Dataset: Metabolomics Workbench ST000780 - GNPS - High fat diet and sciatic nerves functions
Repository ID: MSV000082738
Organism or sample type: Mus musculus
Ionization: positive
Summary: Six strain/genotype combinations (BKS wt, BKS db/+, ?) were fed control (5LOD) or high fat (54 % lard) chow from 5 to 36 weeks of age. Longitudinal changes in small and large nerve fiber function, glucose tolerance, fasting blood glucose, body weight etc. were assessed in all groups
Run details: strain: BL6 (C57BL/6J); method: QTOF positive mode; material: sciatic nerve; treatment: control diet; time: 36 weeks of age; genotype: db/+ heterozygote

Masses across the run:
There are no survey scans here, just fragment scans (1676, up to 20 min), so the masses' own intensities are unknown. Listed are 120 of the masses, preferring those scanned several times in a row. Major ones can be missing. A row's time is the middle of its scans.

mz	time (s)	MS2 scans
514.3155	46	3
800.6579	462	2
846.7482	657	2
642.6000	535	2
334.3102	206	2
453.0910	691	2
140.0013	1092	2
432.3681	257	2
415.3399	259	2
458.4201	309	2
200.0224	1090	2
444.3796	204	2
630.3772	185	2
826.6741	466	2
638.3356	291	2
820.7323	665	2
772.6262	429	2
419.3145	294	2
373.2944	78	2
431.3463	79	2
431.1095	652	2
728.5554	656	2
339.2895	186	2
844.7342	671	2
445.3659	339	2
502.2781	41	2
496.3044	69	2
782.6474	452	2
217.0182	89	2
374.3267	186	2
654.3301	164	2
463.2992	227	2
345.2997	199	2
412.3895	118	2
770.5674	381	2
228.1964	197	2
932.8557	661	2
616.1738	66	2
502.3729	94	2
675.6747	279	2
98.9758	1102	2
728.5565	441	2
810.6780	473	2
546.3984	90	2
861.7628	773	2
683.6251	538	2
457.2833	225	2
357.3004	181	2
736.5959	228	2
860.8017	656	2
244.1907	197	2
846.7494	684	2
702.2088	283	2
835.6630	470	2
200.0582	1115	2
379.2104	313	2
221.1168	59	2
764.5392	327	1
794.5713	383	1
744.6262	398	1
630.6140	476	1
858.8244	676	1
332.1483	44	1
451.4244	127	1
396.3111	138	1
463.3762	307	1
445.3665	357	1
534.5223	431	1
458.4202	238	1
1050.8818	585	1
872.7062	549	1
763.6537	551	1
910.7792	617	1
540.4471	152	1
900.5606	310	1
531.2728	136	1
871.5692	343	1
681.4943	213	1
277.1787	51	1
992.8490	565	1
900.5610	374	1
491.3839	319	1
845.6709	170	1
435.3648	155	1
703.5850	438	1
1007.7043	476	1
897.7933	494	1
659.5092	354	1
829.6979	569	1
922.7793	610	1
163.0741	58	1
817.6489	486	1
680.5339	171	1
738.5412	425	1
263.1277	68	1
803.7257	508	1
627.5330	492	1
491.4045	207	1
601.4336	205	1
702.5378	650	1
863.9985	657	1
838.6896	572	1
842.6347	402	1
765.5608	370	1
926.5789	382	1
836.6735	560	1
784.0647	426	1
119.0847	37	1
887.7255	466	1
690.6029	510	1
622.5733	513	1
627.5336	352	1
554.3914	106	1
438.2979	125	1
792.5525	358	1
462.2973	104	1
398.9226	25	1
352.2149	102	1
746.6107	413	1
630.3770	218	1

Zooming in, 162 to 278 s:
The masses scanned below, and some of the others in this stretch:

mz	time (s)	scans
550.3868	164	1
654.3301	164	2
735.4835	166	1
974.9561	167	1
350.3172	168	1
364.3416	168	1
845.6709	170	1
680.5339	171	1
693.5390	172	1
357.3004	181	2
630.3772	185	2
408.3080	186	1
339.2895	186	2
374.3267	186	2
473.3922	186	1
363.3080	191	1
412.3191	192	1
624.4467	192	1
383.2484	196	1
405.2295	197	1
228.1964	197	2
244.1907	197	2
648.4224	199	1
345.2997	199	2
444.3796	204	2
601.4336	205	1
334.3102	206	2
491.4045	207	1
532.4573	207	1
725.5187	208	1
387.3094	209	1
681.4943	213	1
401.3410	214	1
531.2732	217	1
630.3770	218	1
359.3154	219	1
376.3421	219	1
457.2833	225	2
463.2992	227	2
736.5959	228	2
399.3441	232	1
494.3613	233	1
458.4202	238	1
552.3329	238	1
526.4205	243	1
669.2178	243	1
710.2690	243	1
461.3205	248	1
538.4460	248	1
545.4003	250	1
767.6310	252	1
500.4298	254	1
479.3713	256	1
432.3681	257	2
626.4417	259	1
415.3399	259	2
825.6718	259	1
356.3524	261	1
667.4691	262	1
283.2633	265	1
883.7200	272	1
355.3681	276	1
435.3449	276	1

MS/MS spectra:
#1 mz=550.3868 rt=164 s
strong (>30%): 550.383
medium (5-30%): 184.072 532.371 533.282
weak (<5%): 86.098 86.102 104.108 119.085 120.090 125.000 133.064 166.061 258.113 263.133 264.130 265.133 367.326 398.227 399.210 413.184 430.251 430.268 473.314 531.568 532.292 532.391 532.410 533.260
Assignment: Fragments are those of a lysophosphatidylcholine. Mass fits LPC 20:1, C28H56NO7P, as [M+H]+. Double-bond position and branching are not determined.
Peak assignments: 104.108 C5H14NO+ | 119.085 C9H11+ | 125.000 C2H6O4P+ | 133.064 C9H9O+ | 184.072 C5H15NO4P+ | 550.383 C28H57NO7P+ precursor

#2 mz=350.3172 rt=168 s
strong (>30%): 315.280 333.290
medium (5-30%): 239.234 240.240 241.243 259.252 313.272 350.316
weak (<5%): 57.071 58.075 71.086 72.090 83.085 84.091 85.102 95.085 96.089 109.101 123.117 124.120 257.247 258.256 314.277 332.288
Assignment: Tentative formulas, best first: C21H40N3O+ 0.65. If right, neutral C21H39N3O, [M+H]+. Under C21H40N3O+: assigned product ions: 333.290 C21H37N2O+, 315.280 C21H35N2+. Precursor loses H2O + NH3 to 315.280.

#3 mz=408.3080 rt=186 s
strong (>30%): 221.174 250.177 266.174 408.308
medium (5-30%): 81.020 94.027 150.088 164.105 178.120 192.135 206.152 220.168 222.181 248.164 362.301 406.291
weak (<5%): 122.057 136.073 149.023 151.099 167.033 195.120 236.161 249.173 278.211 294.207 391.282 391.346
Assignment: Best ion formula, uncertain: C24H42NO4+. This scan alone may not settle the call.

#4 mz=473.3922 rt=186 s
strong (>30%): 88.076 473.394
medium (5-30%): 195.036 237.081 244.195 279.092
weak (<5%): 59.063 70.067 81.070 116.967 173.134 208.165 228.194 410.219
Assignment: Tentative formulas, best first: C26H53N2O5+ 0.10. Small ions: 88.076 C4H10NO+.

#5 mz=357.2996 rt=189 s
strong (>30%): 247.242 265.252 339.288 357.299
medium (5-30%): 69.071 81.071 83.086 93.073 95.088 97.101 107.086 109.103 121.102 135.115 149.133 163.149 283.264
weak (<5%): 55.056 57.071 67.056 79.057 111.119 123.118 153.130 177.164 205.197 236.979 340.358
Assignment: MG 18:1, C21H40O4, [M+H]+ (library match).
Peak assignments: 81.071 C6H9+ | 83.086 C6H11+ | 97.101 C7H13+ | 107.086 C8H11+ | 121.102 C9H13+ | 149.133 C11H17+ | 163.149 C12H19+ | 177.164 C13H21+ | 247.242 C18H31+ | 265.252 C18H33O+ | 283.264 C18H35O2+ | 339.288 C21H39O3+ | 357.299 C21H41O4+ precursor

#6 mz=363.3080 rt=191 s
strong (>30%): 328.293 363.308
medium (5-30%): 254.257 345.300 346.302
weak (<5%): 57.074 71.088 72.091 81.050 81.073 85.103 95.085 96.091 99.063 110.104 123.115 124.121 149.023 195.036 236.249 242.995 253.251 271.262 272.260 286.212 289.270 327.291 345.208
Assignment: Best ion formula, uncertain: C20H43O5+. This ion alone may not settle the call.

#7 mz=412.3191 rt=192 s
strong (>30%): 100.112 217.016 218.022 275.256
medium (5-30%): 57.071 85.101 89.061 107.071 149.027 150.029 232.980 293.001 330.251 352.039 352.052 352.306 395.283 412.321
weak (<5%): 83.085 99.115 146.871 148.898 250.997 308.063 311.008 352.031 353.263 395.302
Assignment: Small ions: 107.071 C4H11O3+, 100.112 C6H14N+, 89.061 C4H9O2+, 85.101 C6H13+, 57.071 C4H9+.

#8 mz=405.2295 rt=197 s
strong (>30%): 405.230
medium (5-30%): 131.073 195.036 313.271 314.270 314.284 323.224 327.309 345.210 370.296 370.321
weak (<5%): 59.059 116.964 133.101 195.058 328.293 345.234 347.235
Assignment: Precursor loses C2H4O2 to 345.210. Small ions: 133.101 C10H13+.

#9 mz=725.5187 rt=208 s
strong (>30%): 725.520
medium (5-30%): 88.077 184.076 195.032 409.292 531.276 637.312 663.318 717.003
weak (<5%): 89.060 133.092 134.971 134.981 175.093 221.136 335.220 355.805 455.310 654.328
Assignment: Small ions: 89.060 C4H9O2+, 88.077 C4H10NO+.

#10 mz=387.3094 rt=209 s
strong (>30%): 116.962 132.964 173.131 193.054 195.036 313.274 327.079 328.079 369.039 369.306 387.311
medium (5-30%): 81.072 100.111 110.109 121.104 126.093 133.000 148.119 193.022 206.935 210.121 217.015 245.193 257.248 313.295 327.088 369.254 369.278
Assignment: Best ion formula, uncertain: C22H43O5+.

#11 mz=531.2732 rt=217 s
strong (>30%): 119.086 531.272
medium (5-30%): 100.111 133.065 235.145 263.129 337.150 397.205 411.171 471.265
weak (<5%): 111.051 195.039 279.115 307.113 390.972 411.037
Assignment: Small ions: 119.086 C9H11+, 100.111 C6H14N+.

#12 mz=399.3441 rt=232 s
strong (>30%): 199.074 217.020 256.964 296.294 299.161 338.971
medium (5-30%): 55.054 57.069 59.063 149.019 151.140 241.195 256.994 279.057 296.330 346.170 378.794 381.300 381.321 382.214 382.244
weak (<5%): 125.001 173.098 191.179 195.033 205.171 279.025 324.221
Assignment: Small ions: 57.069 C4H9+, 55.054 C4H7+.

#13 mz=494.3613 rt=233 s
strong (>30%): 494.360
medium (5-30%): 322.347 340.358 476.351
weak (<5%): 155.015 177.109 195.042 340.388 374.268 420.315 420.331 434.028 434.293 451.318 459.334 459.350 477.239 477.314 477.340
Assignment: Probably LPE O-20:1, C25H52NO6P, as [M+H]+. Estimated probability 0.89.
Peak assignments: 322.347 C22H44N+ | 340.358 C22H46NO+ | 451.318 C23H48O6P+ | 476.351 C25H51NO5P+ | 494.360 C25H53NO6P+ precursor

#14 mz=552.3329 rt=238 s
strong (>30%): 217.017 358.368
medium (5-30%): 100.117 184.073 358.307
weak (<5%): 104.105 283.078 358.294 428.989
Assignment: Tentative formulas, best first: C30H50NO6S+ 0.35.

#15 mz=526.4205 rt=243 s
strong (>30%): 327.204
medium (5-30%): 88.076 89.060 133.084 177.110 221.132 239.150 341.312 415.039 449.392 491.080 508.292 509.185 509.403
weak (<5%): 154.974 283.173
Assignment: Small ions: 89.060 C4H9O2+, 88.076 C4H10NO+.

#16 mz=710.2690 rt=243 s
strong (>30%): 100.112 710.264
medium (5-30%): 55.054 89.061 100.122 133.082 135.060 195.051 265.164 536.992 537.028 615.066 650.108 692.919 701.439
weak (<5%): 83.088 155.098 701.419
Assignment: Small ions: 100.112 C6H14N+, 89.061 C4H9O2+, 55.054 C4H7+.

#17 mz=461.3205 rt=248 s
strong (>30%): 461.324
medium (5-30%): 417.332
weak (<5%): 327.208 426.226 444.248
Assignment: Likely formula C26H46O5 ([M+Na]+, ion C26H46NaO5+). This ion alone may not settle the call. Estimated probability 0.80.
Peak assignments: 417.332 C25H46NaO3+ | 461.324 C26H46NaO5+ precursor

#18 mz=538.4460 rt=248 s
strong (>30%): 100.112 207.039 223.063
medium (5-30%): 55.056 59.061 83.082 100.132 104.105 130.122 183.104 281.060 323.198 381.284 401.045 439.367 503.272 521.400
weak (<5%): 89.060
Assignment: Reads as siloxane background ion. This scan alone may not settle the call. Estimated probability 0.93.

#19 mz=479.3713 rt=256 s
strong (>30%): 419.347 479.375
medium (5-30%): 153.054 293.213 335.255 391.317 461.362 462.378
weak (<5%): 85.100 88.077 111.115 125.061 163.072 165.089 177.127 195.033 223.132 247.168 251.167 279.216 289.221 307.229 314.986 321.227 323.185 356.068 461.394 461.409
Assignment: Best ion formula, uncertain: C29H51O5+. The call may need more than this one scan.

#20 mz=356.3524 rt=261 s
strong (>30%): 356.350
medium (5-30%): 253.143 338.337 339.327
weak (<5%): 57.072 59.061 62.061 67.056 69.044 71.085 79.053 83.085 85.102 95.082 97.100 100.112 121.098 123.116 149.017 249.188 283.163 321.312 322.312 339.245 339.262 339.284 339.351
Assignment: The ion is C22H46NO2+. This scan alone may not settle the call.

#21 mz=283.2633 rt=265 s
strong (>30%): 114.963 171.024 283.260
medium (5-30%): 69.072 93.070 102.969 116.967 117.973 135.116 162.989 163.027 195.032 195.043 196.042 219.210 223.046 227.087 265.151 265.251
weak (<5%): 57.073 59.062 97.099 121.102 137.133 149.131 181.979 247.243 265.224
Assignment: The ion is C18H35O2+. Some main peaks are unassigned, so the spectrum may be mixed.

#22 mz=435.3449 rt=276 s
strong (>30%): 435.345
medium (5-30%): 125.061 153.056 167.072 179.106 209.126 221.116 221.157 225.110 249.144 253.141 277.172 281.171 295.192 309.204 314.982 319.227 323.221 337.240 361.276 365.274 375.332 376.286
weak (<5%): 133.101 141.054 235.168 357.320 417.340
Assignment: Small ions: 133.101 C10H13+.

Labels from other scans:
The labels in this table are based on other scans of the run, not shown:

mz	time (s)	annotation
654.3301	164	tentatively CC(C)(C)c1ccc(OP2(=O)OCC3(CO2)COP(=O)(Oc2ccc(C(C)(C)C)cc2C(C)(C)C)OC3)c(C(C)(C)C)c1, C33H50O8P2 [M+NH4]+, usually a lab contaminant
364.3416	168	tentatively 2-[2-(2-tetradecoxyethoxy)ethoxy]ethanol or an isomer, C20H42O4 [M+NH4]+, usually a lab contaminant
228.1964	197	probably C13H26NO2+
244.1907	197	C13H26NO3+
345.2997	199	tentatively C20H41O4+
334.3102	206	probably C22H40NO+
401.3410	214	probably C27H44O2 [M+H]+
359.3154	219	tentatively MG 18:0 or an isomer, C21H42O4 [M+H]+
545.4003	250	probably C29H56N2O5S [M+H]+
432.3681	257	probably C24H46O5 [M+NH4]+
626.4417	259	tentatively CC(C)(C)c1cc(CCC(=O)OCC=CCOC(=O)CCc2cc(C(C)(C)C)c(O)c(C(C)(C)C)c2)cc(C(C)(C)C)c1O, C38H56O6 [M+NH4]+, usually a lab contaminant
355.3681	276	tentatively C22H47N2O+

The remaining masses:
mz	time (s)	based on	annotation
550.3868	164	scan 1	LPC 20:1, C28H56NO7P [M+H]+
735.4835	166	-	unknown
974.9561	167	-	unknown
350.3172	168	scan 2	unknown
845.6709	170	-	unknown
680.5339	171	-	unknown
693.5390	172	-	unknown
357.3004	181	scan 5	putatively MG 18:1, C21H40O4 [M+H]+
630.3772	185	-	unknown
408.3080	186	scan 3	tentatively C24H42NO4+
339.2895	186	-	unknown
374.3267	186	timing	probably [M+NH4]+ of the molecule that gives 357.3004 (putatively MG 18:1)
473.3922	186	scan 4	unknown
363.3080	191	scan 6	tentatively C20H43O5+
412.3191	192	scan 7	unknown
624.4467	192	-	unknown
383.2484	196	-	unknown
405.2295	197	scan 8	unknown
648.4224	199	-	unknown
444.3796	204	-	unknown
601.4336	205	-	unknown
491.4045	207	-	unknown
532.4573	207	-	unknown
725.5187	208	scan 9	unknown
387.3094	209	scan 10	tentatively C22H43O5+
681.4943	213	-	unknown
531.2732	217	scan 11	unknown
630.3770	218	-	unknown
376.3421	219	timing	probably [M+NH4]+ of the molecule that gives 359.3154 (tentatively MG 18:0 or an isomer)
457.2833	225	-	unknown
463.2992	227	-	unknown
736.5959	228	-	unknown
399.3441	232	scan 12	unknown
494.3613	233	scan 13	likely LPE O-20:1, C25H52NO6P [M+H]+
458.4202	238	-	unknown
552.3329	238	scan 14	unknown
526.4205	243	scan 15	unknown
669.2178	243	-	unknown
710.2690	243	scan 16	unknown
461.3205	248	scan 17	probably C26H46O5 [M+Na]+
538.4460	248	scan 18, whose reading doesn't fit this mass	unknown
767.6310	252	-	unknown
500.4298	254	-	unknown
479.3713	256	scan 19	tentatively C29H51O5+
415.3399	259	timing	probably [M+H]+ of the molecule that gives 432.3681 (C24H46O5)
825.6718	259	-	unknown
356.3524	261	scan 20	probably C22H46NO2+
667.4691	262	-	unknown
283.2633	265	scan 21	probably C18H35O2+ (the spectrum may be mixed)
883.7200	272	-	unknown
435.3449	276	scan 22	unknown

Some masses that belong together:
- At 181 s, 2 masses probably come from one molecule, putatively MG 18:1 (C21H40O4): 357.3004 [M+H]+ and 374.3267 [M+NH4]+.
- At 219 s, 2 masses probably come from one molecule, tentatively MG 18:0 or an isomer (C21H42O4): 359.3154 [M+H]+ and 376.3421 [M+NH4]+.
- At 257 s, 2 masses probably come from one molecule, C24H46O5: 432.3681 [M+NH4]+ and 415.3399 [M+H]+.